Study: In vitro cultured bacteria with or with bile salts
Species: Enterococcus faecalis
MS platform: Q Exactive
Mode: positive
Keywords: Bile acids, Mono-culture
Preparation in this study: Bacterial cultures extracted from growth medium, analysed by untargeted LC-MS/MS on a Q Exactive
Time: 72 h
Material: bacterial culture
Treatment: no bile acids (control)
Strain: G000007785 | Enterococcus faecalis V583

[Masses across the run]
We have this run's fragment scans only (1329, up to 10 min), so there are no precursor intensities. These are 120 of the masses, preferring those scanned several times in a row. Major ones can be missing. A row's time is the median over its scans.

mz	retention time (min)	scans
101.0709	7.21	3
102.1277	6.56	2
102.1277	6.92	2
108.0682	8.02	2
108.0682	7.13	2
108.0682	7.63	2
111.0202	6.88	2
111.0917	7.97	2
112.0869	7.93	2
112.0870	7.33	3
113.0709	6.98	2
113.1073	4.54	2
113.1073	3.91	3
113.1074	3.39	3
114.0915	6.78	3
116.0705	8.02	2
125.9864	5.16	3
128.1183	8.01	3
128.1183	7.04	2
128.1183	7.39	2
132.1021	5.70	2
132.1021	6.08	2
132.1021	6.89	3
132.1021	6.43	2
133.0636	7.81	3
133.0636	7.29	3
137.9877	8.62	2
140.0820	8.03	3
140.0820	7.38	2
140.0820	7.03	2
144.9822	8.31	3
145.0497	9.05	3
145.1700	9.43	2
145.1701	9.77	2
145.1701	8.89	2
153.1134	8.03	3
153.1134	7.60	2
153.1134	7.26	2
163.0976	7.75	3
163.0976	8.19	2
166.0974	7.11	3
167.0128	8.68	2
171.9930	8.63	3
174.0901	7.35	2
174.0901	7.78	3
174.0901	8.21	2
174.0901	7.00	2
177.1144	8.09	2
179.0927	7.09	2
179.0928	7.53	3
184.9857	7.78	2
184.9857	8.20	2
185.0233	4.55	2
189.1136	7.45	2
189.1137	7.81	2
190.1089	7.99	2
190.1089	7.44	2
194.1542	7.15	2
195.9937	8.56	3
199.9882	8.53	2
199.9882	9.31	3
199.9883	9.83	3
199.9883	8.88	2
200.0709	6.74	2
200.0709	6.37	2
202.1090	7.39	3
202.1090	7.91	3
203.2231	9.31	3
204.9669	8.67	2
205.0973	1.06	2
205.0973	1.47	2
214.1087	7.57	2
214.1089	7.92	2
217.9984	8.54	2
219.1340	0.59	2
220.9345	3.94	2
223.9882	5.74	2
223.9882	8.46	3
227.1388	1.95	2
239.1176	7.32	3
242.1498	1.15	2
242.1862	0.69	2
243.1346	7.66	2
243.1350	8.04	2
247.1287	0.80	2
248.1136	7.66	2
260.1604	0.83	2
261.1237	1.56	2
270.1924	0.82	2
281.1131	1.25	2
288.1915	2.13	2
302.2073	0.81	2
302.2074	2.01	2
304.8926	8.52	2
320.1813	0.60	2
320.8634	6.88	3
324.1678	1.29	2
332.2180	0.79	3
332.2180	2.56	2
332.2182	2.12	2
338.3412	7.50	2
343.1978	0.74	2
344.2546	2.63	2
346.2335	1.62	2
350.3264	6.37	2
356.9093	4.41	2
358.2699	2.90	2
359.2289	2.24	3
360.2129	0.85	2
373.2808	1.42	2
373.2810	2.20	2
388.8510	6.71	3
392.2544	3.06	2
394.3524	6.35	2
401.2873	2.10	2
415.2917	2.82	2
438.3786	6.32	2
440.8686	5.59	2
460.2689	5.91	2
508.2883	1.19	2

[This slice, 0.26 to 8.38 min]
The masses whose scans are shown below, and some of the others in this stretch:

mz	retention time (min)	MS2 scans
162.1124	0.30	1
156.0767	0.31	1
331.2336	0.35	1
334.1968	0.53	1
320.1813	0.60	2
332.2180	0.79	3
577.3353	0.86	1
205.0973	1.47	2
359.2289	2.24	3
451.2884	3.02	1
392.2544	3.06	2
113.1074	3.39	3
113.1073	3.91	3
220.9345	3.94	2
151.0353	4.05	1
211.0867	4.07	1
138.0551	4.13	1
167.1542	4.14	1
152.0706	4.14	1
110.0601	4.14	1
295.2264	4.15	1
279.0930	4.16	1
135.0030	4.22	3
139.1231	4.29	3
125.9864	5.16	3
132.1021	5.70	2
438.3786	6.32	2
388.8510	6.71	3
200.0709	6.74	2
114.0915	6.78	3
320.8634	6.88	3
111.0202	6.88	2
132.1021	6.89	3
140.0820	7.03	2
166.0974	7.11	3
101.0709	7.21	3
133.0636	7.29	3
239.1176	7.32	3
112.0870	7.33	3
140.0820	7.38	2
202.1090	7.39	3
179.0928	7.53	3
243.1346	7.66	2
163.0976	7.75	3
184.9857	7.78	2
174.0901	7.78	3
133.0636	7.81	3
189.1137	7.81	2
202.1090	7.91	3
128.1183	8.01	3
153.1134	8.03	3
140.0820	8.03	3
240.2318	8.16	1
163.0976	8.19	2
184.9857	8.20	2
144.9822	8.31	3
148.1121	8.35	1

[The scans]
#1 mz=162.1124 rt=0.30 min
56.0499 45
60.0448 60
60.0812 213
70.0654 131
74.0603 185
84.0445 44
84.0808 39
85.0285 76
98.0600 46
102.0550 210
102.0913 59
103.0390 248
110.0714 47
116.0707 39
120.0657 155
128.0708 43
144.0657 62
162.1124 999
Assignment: Fragments: 103.0390 C4H7O3+, 102.0550 C4H8NO2+, 60.0812 C3H10N+. Composition C7H16NO3+; not identified further. Confidence 1.00.
Ranked candidates for C7H16NO3 [M]+:
- Carnitine, C[N+](C)(C)CC(O)CC(=O)O: 38%
- not listed: 62%

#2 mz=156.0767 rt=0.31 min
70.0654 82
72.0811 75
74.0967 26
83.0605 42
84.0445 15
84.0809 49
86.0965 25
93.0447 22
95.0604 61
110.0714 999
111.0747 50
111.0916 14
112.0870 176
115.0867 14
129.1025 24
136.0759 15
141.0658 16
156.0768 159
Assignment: Peaks explained: 112.0870 C5H10N3+, 110.0714 C5H8N3+, 95.0604 C5H7N2+, 83.0605 C4H7N2+, 70.0654 C4H8N+. Formula C6H9N3O2, ion [M+H]+. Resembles histidine (NC(Cc1c[nH]cn1)C(=O)O) but not peak for peak; possibly an isomer.

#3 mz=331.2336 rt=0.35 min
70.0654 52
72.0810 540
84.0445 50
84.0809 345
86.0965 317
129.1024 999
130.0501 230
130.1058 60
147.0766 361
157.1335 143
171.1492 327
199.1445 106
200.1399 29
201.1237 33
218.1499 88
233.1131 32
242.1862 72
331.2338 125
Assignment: Fragments: 129.1024 C6H13N2O+, 72.0810 C4H10N+. Likely formula C15H30N4O4 ([M+H]+, ion C15H31N4O4+). Confidence 0.98.

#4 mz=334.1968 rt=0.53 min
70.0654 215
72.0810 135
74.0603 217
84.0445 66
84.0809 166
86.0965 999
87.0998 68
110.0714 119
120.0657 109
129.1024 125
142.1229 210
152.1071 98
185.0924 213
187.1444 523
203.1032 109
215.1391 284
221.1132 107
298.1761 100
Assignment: Mass differences fit 2 H2O to 298.1761. Assigned ions: 187.1444 C9H19N2O2+, 86.0965 C5H12N+. [M+H]+ of C14H27N3O6; a weak lead is Leu-Thr-Thr, CC(C)CC(N)C(=O)NC(C(=O)NC(C(=O)O)C(C)O)C(C)O or something close to it. Confidence 0.51.
Ranked candidates for C14H27N3O6 [M+H]+:
- Leu-Thr-Thr, CC(C)CC(N)C(=O)NC(C(=O)NC(C(=O)O)C(C)O)C(C)O: 28%
- Ile-Thr-Thr, CCC(C)C(N)C(=O)NC(C(=O)NC(C(=O)O)C(C)O)C(C)O: 8%
- not listed: 64%

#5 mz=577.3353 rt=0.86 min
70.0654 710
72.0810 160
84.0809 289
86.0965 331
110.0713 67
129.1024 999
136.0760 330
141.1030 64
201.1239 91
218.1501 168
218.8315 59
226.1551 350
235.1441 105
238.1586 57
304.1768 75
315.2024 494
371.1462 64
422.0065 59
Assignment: Assigned product ions: 129.1024 C6H13N2O+, 70.0654 C4H8N+. Ion formula probably C28H45N6O7+. Confidence 0.60.

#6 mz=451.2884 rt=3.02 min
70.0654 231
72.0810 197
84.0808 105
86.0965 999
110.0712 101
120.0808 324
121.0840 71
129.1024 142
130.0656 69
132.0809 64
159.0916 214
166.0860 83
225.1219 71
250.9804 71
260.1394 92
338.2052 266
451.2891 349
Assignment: Likely formula C21H40N4O5 ([M+Na]+, ion C21H40N4NaO5+). This ion alone may not settle the call. Confidence 0.88.

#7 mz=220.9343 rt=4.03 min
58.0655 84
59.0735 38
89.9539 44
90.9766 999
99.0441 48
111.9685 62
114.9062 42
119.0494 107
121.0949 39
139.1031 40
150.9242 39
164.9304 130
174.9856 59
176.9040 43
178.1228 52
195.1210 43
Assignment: Likely inorganic or metal-containing ion. Confidence 0.80.

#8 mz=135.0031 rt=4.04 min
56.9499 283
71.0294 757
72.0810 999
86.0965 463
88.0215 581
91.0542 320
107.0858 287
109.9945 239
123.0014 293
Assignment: Formula: undetermined. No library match.

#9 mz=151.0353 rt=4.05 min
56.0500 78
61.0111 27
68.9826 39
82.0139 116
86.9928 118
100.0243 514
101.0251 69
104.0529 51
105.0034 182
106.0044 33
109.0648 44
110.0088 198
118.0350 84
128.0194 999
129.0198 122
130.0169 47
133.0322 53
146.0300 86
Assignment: Probably not a sample metabolite as such: magnesium adduct ion, MgC5H7N2O2+. Confidence 0.79.

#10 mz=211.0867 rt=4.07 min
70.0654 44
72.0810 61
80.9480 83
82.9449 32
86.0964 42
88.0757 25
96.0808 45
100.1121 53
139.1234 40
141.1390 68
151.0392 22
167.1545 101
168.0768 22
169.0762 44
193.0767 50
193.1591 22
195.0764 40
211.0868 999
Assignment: Mass differences fit H2O to 193.0767, C2H2O to 169.0762. Ion formula probably C13H11N2O+. The call may need more than this one scan.

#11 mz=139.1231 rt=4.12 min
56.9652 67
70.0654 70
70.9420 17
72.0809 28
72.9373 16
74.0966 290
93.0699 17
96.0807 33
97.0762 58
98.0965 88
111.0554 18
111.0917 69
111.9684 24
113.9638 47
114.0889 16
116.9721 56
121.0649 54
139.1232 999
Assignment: Mass differences fit C2H4 to 111.0917, C3H6 to 97.0762. Ion formula probably C8H15N2+. The call may need more than this one scan. Confidence 0.83.

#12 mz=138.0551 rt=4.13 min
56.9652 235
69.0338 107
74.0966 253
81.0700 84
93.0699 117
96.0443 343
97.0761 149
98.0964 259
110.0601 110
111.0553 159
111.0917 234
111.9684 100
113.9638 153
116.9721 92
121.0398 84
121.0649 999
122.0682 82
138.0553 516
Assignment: Mass differences fit CO to 110.0601, C2H2O to 96.0443. Fragments: 110.0601 C6H8NO+, 96.0443 C5H6NO+, 69.0338 C4H5O+. Ion formula probably C7H8NO2+. Much of the strong signal is not assigned to this ion.

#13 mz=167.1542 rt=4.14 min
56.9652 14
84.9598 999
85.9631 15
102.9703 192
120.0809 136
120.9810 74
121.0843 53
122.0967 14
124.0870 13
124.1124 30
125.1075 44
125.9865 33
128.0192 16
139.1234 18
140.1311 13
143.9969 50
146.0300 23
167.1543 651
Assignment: Ion formula probably C10H19N2+. Possibly formed in the source. Much of the strong signal is not assigned to this ion.

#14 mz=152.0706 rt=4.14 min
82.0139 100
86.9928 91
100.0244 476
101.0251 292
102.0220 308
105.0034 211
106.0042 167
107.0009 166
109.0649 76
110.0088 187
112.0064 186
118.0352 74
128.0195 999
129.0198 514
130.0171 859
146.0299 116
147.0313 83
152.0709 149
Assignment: Ion formula probably C8H10NO2+. Much of the strong signal is not assigned to this ion.

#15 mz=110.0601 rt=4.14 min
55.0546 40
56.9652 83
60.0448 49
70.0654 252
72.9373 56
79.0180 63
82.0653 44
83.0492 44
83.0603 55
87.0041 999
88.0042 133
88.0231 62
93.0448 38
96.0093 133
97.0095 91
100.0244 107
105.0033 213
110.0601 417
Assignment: Ion formula probably C6H8NO+. Possibly formed in the source. Much of the strong signal is not assigned to this ion.

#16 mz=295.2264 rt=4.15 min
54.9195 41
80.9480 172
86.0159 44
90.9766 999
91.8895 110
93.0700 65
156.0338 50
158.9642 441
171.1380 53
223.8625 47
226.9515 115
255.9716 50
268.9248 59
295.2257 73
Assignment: Composition C18H31O3+; not identified further. This scan alone may not settle the call. Much of the strong signal is not assigned to this ion.

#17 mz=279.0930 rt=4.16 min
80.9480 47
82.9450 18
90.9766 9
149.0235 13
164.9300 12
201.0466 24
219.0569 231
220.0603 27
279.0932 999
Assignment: Mass differences fit C6H6 to 201.0466. Ion formula probably C18H16OP+.

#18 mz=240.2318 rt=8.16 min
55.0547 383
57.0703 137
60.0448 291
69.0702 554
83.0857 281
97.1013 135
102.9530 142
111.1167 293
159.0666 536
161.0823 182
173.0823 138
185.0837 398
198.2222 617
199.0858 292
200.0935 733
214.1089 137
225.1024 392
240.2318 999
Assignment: Mass differences fit C2H2O to 198.2222. Fragment formulas: 198.2222 C13H28N+, 111.1167 C8H15+, 83.0857 C6H11+, 69.0702 C5H9+, 60.0448 C2H6NO+, 55.0547 C4H7+. Composition C15H30NO+; not identified further.

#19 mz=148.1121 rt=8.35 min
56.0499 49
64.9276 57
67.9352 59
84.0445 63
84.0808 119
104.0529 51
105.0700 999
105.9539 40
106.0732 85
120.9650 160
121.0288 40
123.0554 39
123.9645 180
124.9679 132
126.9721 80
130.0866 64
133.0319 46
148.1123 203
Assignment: Assigned ions: 105.0700 C8H9+, 84.0808 C5H10N+. Likely formula C10H13N ([M+H]+, ion C10H14N+). Confidence 0.80.
Ranked candidates for C10H13N [M+H]+:
- N-(2-phenylethyl)ethanimine, CC=NCCc1ccccc1: 33%
- 1-(2-phenylethyl)aziridine, c1ccc(CCN2CC2)cc1: 20%
- not listed: 47%

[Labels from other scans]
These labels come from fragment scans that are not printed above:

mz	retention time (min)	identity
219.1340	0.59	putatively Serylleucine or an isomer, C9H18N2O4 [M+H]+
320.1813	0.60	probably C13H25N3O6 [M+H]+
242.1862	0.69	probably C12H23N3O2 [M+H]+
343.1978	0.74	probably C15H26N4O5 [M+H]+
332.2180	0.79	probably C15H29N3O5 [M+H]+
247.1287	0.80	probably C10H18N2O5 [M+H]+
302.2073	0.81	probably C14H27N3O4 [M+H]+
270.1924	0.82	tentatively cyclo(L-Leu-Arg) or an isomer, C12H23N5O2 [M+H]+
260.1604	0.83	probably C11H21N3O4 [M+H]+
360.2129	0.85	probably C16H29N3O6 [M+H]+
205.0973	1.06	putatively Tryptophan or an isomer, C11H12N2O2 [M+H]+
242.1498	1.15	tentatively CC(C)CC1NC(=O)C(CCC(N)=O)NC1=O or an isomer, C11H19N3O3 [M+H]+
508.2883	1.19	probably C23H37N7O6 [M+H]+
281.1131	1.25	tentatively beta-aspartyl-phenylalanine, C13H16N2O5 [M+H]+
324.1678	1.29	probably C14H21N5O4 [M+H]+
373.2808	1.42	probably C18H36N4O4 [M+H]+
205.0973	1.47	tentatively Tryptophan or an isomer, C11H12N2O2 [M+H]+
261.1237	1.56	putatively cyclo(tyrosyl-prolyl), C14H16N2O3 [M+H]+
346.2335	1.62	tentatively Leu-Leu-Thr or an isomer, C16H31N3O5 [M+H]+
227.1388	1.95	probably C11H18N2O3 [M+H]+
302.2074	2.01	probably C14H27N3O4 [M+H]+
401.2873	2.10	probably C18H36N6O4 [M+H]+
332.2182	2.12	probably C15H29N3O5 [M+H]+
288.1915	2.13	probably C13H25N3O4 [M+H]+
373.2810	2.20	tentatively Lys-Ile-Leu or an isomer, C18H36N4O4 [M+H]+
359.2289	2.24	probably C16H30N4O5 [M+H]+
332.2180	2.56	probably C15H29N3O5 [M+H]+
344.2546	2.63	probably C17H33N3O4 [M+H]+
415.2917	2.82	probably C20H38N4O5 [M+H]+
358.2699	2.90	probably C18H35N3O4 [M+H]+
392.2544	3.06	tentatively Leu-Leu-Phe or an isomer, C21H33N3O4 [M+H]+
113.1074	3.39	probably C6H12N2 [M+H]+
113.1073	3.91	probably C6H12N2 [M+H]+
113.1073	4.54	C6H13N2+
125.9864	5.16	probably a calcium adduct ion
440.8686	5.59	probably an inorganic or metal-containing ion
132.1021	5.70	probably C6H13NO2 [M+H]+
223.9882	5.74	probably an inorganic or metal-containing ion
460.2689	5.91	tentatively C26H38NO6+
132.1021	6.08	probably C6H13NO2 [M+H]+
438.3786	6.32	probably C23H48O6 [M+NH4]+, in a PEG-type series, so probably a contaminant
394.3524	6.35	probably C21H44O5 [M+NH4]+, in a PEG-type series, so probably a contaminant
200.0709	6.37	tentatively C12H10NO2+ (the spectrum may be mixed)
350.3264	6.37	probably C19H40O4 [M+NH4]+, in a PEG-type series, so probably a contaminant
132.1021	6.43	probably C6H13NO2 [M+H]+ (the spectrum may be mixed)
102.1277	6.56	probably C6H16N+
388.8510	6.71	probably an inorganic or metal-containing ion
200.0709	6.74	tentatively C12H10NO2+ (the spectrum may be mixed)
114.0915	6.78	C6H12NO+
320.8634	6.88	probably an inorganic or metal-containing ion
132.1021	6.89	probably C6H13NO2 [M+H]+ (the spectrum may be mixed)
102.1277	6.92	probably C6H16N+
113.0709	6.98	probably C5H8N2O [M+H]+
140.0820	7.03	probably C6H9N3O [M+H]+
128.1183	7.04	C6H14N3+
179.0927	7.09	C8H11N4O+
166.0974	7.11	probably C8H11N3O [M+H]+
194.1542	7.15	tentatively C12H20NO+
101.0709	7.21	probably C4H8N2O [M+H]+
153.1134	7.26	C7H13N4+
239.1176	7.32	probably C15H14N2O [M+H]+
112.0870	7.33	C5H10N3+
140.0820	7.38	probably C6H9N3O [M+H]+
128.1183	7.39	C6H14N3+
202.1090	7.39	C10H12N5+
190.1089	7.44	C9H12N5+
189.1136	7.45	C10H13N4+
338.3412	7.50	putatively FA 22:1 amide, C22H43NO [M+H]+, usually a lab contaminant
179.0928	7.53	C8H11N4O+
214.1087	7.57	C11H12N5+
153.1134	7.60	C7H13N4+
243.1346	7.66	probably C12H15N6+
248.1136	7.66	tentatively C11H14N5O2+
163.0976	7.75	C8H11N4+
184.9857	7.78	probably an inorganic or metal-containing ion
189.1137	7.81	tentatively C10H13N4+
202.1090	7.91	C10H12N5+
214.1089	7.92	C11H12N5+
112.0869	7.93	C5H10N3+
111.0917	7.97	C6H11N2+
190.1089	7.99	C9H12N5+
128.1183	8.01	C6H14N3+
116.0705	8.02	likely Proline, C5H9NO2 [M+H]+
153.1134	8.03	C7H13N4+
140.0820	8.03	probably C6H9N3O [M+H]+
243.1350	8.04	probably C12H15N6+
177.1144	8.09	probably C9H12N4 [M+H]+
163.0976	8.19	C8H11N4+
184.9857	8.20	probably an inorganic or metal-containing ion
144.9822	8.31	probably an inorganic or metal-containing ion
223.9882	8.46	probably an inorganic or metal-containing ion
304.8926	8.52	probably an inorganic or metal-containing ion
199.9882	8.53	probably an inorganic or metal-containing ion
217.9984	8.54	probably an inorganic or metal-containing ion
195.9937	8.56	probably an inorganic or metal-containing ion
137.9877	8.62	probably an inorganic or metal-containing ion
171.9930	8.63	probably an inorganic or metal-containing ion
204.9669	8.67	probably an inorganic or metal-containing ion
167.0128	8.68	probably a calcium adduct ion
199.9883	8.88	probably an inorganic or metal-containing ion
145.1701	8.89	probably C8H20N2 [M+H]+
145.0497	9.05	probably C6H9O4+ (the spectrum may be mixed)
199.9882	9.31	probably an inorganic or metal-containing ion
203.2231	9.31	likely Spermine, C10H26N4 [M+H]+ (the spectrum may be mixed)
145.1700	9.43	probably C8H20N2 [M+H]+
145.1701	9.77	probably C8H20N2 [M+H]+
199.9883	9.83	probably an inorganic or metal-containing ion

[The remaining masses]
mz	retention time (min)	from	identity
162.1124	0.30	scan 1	C7H16NO3+
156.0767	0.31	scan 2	tentatively histidine or an isomer, C6H9N3O2 [M+H]+
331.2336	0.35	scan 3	probably C15H30N4O4 [M+H]+
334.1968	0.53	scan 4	tentatively Leu-Thr-Thr or an isomer, C14H27N3O6 [M+H]+
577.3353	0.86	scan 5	tentatively C28H45N6O7+
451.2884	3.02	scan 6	probably C21H40N4O5 [M+Na]+
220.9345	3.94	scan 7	probably an inorganic or metal-containing ion
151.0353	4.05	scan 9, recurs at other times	probably a magnesium adduct ion (perhaps background, or a peak's tail)
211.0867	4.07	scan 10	tentatively C13H11N2O+
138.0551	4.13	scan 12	tentatively C7H8NO2+ (the spectrum may be mixed)
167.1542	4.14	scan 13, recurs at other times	tentatively C10H19N2+ (the spectrum may be mixed) (perhaps background, or a peak's tail)
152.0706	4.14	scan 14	tentatively C8H10NO2+ (the spectrum may be mixed)
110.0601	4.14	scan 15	tentatively C6H8NO+ (the spectrum may be mixed)
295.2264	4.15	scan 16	probably C18H31O3+ (the spectrum may be mixed)
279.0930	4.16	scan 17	tentatively C18H16OP+
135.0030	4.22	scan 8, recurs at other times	unknown (perhaps background, or a peak's tail)
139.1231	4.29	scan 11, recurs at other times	tentatively C8H15N2+ (perhaps background, or a peak's tail)
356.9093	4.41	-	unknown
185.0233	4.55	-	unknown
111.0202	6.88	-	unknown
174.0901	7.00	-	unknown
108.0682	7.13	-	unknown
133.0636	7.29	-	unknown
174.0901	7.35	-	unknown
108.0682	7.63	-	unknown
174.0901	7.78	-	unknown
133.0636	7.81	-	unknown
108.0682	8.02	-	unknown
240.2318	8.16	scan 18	probably C15H30NO+
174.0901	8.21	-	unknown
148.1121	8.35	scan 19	probably C10H13N [M+H]+